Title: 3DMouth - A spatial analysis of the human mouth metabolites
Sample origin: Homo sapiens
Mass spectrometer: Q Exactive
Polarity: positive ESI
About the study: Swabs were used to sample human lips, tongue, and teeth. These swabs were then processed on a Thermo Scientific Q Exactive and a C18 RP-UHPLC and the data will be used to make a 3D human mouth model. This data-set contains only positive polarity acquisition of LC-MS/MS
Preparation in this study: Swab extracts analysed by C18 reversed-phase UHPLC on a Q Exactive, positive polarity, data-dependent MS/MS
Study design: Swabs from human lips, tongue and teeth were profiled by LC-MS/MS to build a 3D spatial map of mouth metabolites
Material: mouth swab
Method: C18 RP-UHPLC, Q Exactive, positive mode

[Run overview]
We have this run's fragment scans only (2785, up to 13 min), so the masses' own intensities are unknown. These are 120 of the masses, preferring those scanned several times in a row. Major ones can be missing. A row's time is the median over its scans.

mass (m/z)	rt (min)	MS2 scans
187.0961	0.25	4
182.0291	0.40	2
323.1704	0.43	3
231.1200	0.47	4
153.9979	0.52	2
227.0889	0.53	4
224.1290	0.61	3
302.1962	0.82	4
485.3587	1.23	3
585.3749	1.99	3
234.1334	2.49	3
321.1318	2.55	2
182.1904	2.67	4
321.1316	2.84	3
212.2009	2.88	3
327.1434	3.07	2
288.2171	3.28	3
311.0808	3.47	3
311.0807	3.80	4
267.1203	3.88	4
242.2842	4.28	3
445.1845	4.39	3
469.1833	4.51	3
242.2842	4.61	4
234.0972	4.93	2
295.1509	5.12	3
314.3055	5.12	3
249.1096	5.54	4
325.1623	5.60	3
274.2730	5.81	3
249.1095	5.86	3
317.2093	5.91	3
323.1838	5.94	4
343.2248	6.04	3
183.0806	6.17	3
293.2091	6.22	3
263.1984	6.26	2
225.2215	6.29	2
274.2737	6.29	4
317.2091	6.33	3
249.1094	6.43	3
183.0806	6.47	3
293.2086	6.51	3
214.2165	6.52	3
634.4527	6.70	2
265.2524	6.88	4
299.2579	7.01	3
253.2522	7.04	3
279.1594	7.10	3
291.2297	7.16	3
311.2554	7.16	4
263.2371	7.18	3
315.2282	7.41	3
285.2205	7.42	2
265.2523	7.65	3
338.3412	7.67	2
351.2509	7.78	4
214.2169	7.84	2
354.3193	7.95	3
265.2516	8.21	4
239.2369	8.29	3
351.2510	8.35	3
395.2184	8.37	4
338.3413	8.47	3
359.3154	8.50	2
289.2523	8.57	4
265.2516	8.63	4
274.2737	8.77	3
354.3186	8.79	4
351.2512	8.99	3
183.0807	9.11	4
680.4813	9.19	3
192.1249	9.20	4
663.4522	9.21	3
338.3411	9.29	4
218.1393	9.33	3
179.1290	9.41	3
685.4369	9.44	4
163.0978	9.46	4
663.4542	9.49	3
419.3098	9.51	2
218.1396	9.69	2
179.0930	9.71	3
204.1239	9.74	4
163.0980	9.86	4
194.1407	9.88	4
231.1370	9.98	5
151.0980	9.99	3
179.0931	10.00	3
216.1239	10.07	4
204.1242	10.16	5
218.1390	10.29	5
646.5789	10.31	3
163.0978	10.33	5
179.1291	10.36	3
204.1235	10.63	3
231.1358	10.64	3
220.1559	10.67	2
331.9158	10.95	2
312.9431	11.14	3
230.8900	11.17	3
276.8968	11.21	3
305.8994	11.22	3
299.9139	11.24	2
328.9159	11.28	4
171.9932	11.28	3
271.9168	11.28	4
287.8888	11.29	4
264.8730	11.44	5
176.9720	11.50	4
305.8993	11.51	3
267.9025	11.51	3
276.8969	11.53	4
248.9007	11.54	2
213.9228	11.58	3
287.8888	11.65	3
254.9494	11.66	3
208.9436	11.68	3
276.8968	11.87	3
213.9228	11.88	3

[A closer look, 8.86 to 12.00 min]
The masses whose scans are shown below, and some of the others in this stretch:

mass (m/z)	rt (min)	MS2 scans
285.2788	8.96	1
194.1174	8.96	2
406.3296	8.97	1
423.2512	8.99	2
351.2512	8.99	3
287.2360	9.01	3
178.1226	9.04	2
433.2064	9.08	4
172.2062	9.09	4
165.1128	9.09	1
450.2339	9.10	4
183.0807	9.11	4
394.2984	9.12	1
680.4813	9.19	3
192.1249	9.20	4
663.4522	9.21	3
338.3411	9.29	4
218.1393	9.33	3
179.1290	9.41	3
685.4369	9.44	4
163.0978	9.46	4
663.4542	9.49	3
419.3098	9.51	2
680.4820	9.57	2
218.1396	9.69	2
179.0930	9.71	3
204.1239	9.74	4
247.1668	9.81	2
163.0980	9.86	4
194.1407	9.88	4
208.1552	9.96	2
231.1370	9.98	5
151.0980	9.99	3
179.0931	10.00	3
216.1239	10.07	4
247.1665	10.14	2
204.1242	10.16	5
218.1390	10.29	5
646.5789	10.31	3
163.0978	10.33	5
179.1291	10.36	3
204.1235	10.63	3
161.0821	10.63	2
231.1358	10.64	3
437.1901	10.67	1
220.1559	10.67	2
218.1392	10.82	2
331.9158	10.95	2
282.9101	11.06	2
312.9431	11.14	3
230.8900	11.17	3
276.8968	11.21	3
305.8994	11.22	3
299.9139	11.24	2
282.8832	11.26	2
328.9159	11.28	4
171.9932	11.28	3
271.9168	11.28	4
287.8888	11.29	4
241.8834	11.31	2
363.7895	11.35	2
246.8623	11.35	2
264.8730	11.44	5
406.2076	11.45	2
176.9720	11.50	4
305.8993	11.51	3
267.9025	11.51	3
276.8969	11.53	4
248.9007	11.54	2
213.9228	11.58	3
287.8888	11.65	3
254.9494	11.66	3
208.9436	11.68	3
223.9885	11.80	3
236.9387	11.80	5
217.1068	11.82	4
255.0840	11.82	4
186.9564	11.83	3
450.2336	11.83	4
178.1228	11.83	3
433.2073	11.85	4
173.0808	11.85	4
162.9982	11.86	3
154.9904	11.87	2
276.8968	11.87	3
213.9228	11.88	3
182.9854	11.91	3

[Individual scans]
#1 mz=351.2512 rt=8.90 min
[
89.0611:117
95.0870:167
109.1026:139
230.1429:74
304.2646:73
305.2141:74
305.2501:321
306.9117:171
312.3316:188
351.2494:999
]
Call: Best ion formula, uncertain: C19H36NaO4+. This ion alone may not settle the call.

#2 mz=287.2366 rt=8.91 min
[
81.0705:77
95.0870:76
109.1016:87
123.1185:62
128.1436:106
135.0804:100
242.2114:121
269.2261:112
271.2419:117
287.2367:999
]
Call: The ion is C20H31O+.
Fragment ions: 81.0705 = C6H9+ | 95.0870 = C7H11+ | 109.1016 = C8H13+ | 123.1185 = C9H15+ | 135.0804 = C9H11O+ | 269.2261 = C20H29+ (loss of H2O) | 287.2367 = C20H31O+ (precursor)

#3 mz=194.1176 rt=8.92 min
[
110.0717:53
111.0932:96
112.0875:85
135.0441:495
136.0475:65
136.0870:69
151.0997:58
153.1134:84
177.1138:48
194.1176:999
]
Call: Best ion formula, uncertain: C11H16NO2+. This scan alone may not settle the call.
Fragment ions: 135.0441 = C8H7O2+ (loss of C3H9N) | 151.0997 = C9H13NO+• | 194.1176 = C11H16NO2+ (precursor)
Structure candidates for C11H16NO2 [M]+, most likely first: (4-carboxyphenyl)methyl-trimethylazanium, C[N+](C)(C)Cc1ccc(C(=O)O)cc1 16% | something else 84%

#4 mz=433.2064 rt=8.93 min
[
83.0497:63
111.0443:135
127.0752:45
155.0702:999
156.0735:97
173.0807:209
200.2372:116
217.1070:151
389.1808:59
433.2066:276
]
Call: [M+H]+ of C20H32O10; best candidate, uncertain: 1,4,7,14,17,20-hexaoxacyclohexacosane-8,13,21,26-tetrone, O=C1CCCCC(=O)OCCOCCOC(=O)CCCCC(=O)OCCOCCO1. Class: Carboxylic acids and derivatives.
Fragment ions: 83.0497 = C5H7O+ | 111.0443 = C6H7O2+ | 127.0752 = C7H11O2+ | 155.0702 = C8H11O3+ | 173.0807 = C8H13O4+ | 217.1070 = C10H17O5+ | 389.1808 = C18H29O9+ (loss of C2H4O) | 433.2066 = C20H33O10+ (precursor)
Structure candidates for C20H32O10 [M+H]+, most likely first: 1,4,7,14,17,20-hexaoxacyclohexacosane-8,13,21,26-tetrone, O=C1CCCCC(=O)OCCOCCOC(=O)CCCCC(=O)OCCOCCO1 66% | something else 34%

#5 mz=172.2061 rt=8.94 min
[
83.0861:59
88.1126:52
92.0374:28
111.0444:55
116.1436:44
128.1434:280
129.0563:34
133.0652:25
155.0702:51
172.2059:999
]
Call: C11H26N+; most likely C11H25N as [M+H]+. No structure assigned.
Fragment ions: 83.0861 = C6H11+ | 88.1126 = C5H14N+ (loss of C6H12) | 116.1436 = C7H18N+ (loss of C4H8) | 128.1434 = C8H18N+ (loss of C3H8) | 172.2059 = C11H26N+ (precursor)

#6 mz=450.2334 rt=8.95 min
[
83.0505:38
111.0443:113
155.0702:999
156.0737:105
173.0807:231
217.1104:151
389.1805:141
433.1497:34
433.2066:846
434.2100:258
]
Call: Likely 1,4,7,14,17,20-hexaoxacyclohexacosane-8,13,21,26-tetrone, O=C1CCCCC(=O)OCCOCCOC(=O)CCCCC(=O)OCCOCCO1 (C20H32O10, [M+NH4]+).
Fragment ions: 111.0443 = C6H7O2+ | 155.0702 = C8H11O3+ | 173.0807 = C8H13O4+ | 217.1104 = C13H15NO2+• | 389.1805 = C18H29O9+ (loss of C2H7NO) | 433.2066 = C20H33O10+ (loss of NH3)
Structure candidates for C20H32O10 [M+NH4]+, most likely first: 1,4,7,14,17,20-hexaoxacyclohexacosane-8,13,21,26-tetrone, O=C1CCCCC(=O)OCCOCCOC(=O)CCCCC(=O)OCCOCCO1 74% | something else 26%

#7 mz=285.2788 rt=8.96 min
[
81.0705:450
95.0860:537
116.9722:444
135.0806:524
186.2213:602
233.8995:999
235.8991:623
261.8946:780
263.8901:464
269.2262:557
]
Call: C18H37O2+; most likely C18H36O2 as [M+H]+. No structure assigned.

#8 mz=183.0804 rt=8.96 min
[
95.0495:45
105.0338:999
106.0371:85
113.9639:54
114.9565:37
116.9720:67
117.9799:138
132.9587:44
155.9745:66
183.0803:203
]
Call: Likely Benzophenone, O=C(c1ccccc1)c1ccccc1 (C13H10O, [M+H]+). Class: Benzene and substituted derivatives.
Fragment ions: 95.0495 = C6H7O+ (loss of C7H4) | 105.0338 = C7H5O+ benzoyl | 183.0803 = C13H11O+ (precursor)
Structure candidates for C13H10O [M+H]+, most likely first: Benzophenone, O=C(c1ccccc1)c1ccccc1 78% | something else 22%

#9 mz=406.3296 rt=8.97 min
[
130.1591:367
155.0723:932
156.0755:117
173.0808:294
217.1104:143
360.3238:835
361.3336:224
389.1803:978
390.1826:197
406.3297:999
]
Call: Best ion formula, uncertain: C23H45NNaO3+. This ion alone may not settle the call.
Fragment ions: 130.1591 = C8H20N+ | 360.3238 = C22H43NNaO+ (loss of CH2O2) | 406.3297 = C23H45NNaO3+ (precursor)

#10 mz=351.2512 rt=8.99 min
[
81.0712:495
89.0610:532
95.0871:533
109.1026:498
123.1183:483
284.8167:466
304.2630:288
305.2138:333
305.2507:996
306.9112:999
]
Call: Fragments with one fitting formula: 123.1183 C9H15+, 109.1026 C8H13+, 95.0871 C7H11+, 89.0610 C4H9O2+, 81.0712 C6H9+. Often a marker: 89.0610 (polyethylene glycol unit); isomers are possible.

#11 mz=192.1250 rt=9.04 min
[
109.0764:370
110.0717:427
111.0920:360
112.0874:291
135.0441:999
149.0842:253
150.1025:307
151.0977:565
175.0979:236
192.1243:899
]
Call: The ion is C9H14N5+.
Fragment ions: 109.0764 = C6H9N2+ (loss of C3H5N3) | 110.0717 = C5H8N3+ (loss of C4H6N2) | 111.0920 = C6H11N2+ (loss of C3H3N3) | 112.0874 = C5H10N3+ (loss of C4H4N2) | 150.1025 = C8H12N3+ (loss of CH2N2) | 151.0977 = C7H11N4+ (loss of C2H3N) | 175.0979 = C9H11N4+ (loss of NH3) | 192.1243 = C9H14N5+ (precursor)

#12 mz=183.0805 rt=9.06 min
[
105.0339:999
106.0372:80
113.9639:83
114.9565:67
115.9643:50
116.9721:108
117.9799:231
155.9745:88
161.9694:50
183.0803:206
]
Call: Likely Benzophenone, O=C(c1ccccc1)c1ccccc1 (C13H10O, [M+H]+). Class: Benzene and substituted derivatives.
Fragment ions: 105.0339 = C7H5O+ benzoyl | 183.0803 = C13H11O+ (precursor)
Structure candidates for C13H10O [M+H]+, most likely first: Benzophenone, O=C(c1ccccc1)c1ccccc1 78% | something else 22%

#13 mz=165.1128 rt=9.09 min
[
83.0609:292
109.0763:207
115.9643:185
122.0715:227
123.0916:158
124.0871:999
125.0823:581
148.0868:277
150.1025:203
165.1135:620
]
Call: Best ion formula, uncertain: C8H13N4+.
Fragment ions: 83.0609 = C4H7N2+ (loss of C4H6N2) | 109.0763 = C6H9N2+ (loss of C2H4N2) | 122.0715 = C6H8N3+ (loss of C2H5N) | 123.0916 = C7H11N2+ (loss of CH2N2) | 124.0871 = C6H10N3+ (loss of C2H3N) | 125.0823 = C5H9N4+ (loss of C3H4) | 148.0868 = C8H10N3+ (loss of NH3) | 165.1135 = C8H13N4+ (precursor)
Structure candidates for C8H12N4 [M+H]+, most likely first: Pyrimidinylpiperazine, c1cnc(N2CCNCC2)nc1 10% | something else 90%

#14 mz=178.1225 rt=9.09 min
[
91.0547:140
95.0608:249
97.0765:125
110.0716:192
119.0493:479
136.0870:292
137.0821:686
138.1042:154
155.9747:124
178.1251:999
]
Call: Precursor loses C3H9N to 119.0493. Fragments with one fitting formula: 136.0870 C7H10N3+, 91.0547 C7H7+. Often a marker: 91.0547 (benzyl or tropylium); isomers are possible.

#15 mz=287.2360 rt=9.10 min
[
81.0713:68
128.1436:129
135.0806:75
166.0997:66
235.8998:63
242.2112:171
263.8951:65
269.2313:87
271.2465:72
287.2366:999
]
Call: The ion is C20H31O+. This scan alone may not settle the call.

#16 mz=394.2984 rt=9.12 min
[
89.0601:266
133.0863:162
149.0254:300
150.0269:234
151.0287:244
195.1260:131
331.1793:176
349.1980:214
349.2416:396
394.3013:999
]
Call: Precursor loses C2H7N to 349.2416. Fragments with one fitting formula: 89.0601 C4H9O2+. Often a marker: 89.0601 (polyethylene glycol unit); isomers are possible.

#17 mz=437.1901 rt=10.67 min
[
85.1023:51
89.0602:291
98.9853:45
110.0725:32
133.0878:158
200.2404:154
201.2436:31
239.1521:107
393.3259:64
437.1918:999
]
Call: Best ion formula, uncertain: C24H30NaO6+. This scan alone may not settle the call.

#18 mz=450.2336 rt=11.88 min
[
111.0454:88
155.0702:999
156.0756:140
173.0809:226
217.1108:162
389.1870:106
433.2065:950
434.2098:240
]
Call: Likely 1,4,7,14,17,20-hexaoxacyclohexacosane-8,13,21,26-tetrone, O=C1CCCCC(=O)OCCOCCOC(=O)CCCCC(=O)OCCOCCO1 (C20H32O10, [M+NH4]+). Class: Carboxylic acids and derivatives.
Fragment ions: 111.0454 = C6H7O2+ | 155.0702 = C8H11O3+ | 173.0809 = C8H13O4+ | 217.1108 = C13H15NO2+• | 433.2065 = C20H33O10+ (loss of NH3)
Structure candidates for C20H32O10 [M+NH4]+, most likely first: 1,4,7,14,17,20-hexaoxacyclohexacosane-8,13,21,26-tetrone, O=C1CCCCC(=O)OCCOCCOC(=O)CCCCC(=O)OCCOCCO1 73% | something else 27%

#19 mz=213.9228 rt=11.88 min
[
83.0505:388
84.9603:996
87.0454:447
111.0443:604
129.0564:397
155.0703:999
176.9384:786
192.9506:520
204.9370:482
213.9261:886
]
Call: Likely iron adduct ion: FeC5H3N2O2Cl+.

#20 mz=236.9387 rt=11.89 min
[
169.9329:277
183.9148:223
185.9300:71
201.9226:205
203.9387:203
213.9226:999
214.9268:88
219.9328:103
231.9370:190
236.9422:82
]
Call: Reads as inorganic or metal-containing ion.

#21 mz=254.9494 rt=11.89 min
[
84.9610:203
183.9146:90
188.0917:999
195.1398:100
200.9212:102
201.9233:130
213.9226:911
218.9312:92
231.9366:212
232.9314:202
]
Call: Reads as inorganic or metal-containing ion.

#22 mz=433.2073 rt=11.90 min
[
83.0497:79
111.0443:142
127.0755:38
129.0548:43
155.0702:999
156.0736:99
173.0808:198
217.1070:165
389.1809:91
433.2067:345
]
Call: [M+H]+ of C20H32O10; best candidate, uncertain: 1,4,7,14,17,20-hexaoxacyclohexacosane-8,13,21,26-tetrone, O=C1CCCCC(=O)OCCOCCOC(=O)CCCCC(=O)OCCOCCO1. Class: Carboxylic acids and derivatives.
Fragment ions: 83.0497 = C5H7O+ | 111.0443 = C6H7O2+ | 129.0548 = C6H9O3+ | 155.0702 = C8H11O3+ | 173.0808 = C8H13O4+ | 217.1070 = C10H17O5+ | 389.1809 = C18H29O9+ (loss of C2H4O) | 433.2067 = C20H33O10+ (precursor)
Structure candidates for C20H32O10 [M+H]+, most likely first: 1,4,7,14,17,20-hexaoxacyclohexacosane-8,13,21,26-tetrone, O=C1CCCCC(=O)OCCOCCOC(=O)CCCCC(=O)OCCOCCO1 67% | something else 33%

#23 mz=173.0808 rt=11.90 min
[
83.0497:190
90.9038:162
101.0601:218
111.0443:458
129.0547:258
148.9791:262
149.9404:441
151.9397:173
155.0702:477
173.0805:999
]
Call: The ion is C8H13O4+.

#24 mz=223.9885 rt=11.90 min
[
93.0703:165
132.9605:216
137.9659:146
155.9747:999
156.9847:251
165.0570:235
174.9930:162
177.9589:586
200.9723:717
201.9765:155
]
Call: Reads as inorganic or metal-containing ion.

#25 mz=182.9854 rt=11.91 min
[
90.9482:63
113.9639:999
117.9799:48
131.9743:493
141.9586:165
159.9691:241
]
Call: Reads as inorganic or metal-containing ion.

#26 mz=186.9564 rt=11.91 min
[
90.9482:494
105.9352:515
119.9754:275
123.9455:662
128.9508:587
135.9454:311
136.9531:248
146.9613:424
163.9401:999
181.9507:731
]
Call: Reads as inorganic or metal-containing ion.

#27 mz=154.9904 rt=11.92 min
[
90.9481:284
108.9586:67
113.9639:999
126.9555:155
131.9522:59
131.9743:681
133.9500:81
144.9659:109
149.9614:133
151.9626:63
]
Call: Reads as inorganic or metal-containing ion.

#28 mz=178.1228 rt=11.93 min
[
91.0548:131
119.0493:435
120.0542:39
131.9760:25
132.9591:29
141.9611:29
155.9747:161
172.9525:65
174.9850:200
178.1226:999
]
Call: Best ion formula, uncertain: C11H16NO+.
Fragment ions: 91.0548 = C7H7+ (loss of C4H9NO) | 119.0493 = C8H7O+ (loss of C3H9N) | 178.1226 = C11H16NO+ (precursor)

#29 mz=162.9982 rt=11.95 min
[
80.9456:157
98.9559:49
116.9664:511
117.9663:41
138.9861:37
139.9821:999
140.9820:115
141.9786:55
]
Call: Reads as inorganic or metal-containing ion.

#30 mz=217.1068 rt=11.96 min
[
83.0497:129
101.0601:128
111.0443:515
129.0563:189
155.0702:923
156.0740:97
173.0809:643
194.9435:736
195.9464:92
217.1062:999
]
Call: [M+H]+ of C10H16O5; best candidate, uncertain: Lactone G (AA-DEG), O=C1CCCCC(=O)OCCOCCO1. This scan alone may not settle the call.
Fragment ions: 83.0497 = C5H7O+ | 101.0601 = C5H9O2+ | 111.0443 = C6H7O2+ | 129.0563 = C6H9O3+ (loss of C4H8O2) | 155.0702 = C8H11O3+ (loss of C2H6O2) | 173.0809 = C8H13O4+ (loss of C2H4O) | 217.1062 = C10H17O5+ (precursor)
Structure candidates for C10H16O5 [M+H]+, most likely first: Lactone G (AA-DEG), O=C1CCCCC(=O)OCCOCCO1 57% | something else 43%

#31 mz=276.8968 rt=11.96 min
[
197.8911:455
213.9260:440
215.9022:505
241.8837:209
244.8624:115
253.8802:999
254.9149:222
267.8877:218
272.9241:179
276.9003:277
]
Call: Reads as inorganic or metal-containing ion.

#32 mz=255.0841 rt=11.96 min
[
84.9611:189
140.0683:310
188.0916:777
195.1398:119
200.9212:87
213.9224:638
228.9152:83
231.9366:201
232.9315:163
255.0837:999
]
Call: Unknown.

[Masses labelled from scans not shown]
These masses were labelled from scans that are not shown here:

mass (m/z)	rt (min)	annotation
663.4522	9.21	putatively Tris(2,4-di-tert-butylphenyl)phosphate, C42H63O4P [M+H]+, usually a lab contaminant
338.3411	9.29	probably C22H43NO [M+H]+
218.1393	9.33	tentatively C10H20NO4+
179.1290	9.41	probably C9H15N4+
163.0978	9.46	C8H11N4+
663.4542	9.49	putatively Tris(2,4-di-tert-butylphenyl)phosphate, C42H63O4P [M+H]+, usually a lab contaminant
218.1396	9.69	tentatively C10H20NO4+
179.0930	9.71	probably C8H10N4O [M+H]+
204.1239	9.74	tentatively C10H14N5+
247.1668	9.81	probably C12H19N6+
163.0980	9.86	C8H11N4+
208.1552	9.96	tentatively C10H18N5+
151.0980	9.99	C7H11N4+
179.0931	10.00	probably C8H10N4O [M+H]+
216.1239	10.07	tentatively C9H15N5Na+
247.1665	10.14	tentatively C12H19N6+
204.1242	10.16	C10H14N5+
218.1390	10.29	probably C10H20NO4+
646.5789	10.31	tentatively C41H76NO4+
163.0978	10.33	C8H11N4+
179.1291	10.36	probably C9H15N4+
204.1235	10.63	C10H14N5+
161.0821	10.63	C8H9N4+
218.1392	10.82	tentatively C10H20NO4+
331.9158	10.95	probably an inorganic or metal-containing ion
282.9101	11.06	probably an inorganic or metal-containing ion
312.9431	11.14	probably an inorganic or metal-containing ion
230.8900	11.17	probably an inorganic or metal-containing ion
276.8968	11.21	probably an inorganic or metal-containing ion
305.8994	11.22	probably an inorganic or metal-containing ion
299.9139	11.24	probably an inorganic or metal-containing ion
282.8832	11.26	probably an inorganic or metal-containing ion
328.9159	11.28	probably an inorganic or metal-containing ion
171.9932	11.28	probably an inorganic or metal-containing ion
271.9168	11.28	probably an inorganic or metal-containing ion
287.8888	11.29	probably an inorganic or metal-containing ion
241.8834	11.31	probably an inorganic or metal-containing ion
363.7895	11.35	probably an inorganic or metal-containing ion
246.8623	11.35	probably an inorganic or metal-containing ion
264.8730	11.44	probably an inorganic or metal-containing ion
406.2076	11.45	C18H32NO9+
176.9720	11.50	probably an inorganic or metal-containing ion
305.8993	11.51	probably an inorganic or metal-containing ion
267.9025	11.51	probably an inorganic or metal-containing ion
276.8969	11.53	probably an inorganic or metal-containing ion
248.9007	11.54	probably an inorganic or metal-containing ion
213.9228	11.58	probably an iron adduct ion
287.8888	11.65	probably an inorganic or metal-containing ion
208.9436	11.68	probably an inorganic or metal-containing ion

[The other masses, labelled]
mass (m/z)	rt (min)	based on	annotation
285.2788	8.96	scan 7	probably C18H36O2 [M+H]+
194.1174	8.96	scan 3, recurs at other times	tentatively C11H16NO2+ (perhaps background, or a peak's tail)
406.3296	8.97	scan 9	tentatively C23H45NNaO3+
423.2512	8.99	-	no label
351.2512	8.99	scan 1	tentatively C19H36NaO4+
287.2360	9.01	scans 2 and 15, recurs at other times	C20H31O+ (perhaps background, or a peak's tail)
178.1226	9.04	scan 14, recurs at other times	no label (perhaps background, or a peak's tail)
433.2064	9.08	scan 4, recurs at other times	tentatively 1,4,7,14,17,20-hexaoxacyclohexacosane-8,13,21,26-tetrone, C20H32O10 [M+H]+, usually a lab contaminant (perhaps background, or a peak's tail)
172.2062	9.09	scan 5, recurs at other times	probably C11H25N [M+H]+ (perhaps background, or a peak's tail)
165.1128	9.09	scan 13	tentatively C8H13N4+
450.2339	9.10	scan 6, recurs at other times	likely 1,4,7,14,17,20-hexaoxacyclohexacosane-8,13,21,26-tetrone, C20H32O10 [M+NH4]+, usually a lab contaminant (perhaps background, or a peak's tail)
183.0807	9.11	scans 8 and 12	likely Benzophenone, C13H10O [M+H]+, usually a lab contaminant
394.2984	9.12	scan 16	no label
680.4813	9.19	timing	probably [M+NH4]+ of the molecule that gives 663.4522 (putatively Tris(2,4-di-tert-butylphenyl)phosphate), usually a lab contaminant
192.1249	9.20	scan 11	C9H14N5+
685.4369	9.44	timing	probably [M+Na]+ of the molecule that gives 663.4542 (putatively Tris(2,4-di-tert-butylphenyl)phosphate), usually a lab contaminant
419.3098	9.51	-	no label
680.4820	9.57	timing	probably [M+NH4]+ of the molecule that gives 663.4542 (putatively Tris(2,4-di-tert-butylphenyl)phosphate), usually a lab contaminant
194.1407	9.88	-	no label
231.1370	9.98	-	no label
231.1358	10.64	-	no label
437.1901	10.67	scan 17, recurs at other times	tentatively C24H30NaO6+ (perhaps background, or a peak's tail)
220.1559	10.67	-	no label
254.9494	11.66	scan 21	probably an inorganic or metal-containing ion
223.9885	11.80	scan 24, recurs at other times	probably an inorganic or metal-containing ion (perhaps background, or a peak's tail)
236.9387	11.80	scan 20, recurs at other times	probably an inorganic or metal-containing ion (perhaps background, or a peak's tail)
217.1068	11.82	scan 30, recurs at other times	tentatively Lactone G (AA-DEG), C10H16O5 [M+H]+, usually a lab contaminant (perhaps background, or a peak's tail)
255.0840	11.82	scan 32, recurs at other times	no label (perhaps background, or a peak's tail)
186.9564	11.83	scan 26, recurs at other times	probably an inorganic or metal-containing ion (perhaps background, or a peak's tail)
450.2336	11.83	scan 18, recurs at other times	likely 1,4,7,14,17,20-hexaoxacyclohexacosane-8,13,21,26-tetrone, C20H32O10 [M+NH4]+, usually a lab contaminant (perhaps background, or a peak's tail)
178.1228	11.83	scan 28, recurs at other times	tentatively C11H16NO+ (perhaps background, or a peak's tail)
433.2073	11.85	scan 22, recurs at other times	tentatively 1,4,7,14,17,20-hexaoxacyclohexacosane-8,13,21,26-tetrone, C20H32O10 [M+H]+, usually a lab contaminant (perhaps background, or a peak's tail)
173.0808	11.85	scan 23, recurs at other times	probably C8H13O4+ (perhaps background, or a peak's tail)
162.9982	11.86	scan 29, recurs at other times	probably an inorganic or metal-containing ion (perhaps background, or a peak's tail)
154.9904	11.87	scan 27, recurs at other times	probably an inorganic or metal-containing ion (perhaps background, or a peak's tail)
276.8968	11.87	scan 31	probably an inorganic or metal-containing ion
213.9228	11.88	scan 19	probably an iron adduct ion
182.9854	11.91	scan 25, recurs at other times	probably an inorganic or metal-containing ion (perhaps background, or a peak's tail)

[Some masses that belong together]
- At 9.21 min, 2 masses probably come from one molecule, putatively Tris(2,4-di-tert-butylphenyl)phosphate (C42H63O4P), usually a lab contaminant: 663.4522 [M+H]+ and 680.4813 [M+NH4]+.
- At 9.49 min, 3 masses probably come from one molecule, putatively Tris(2,4-di-tert-butylphenyl)phosphate (C42H63O4P), usually a lab contaminant: 663.4542 [M+H]+, 685.4369 [M+Na]+ and 680.4820 [M+NH4]+.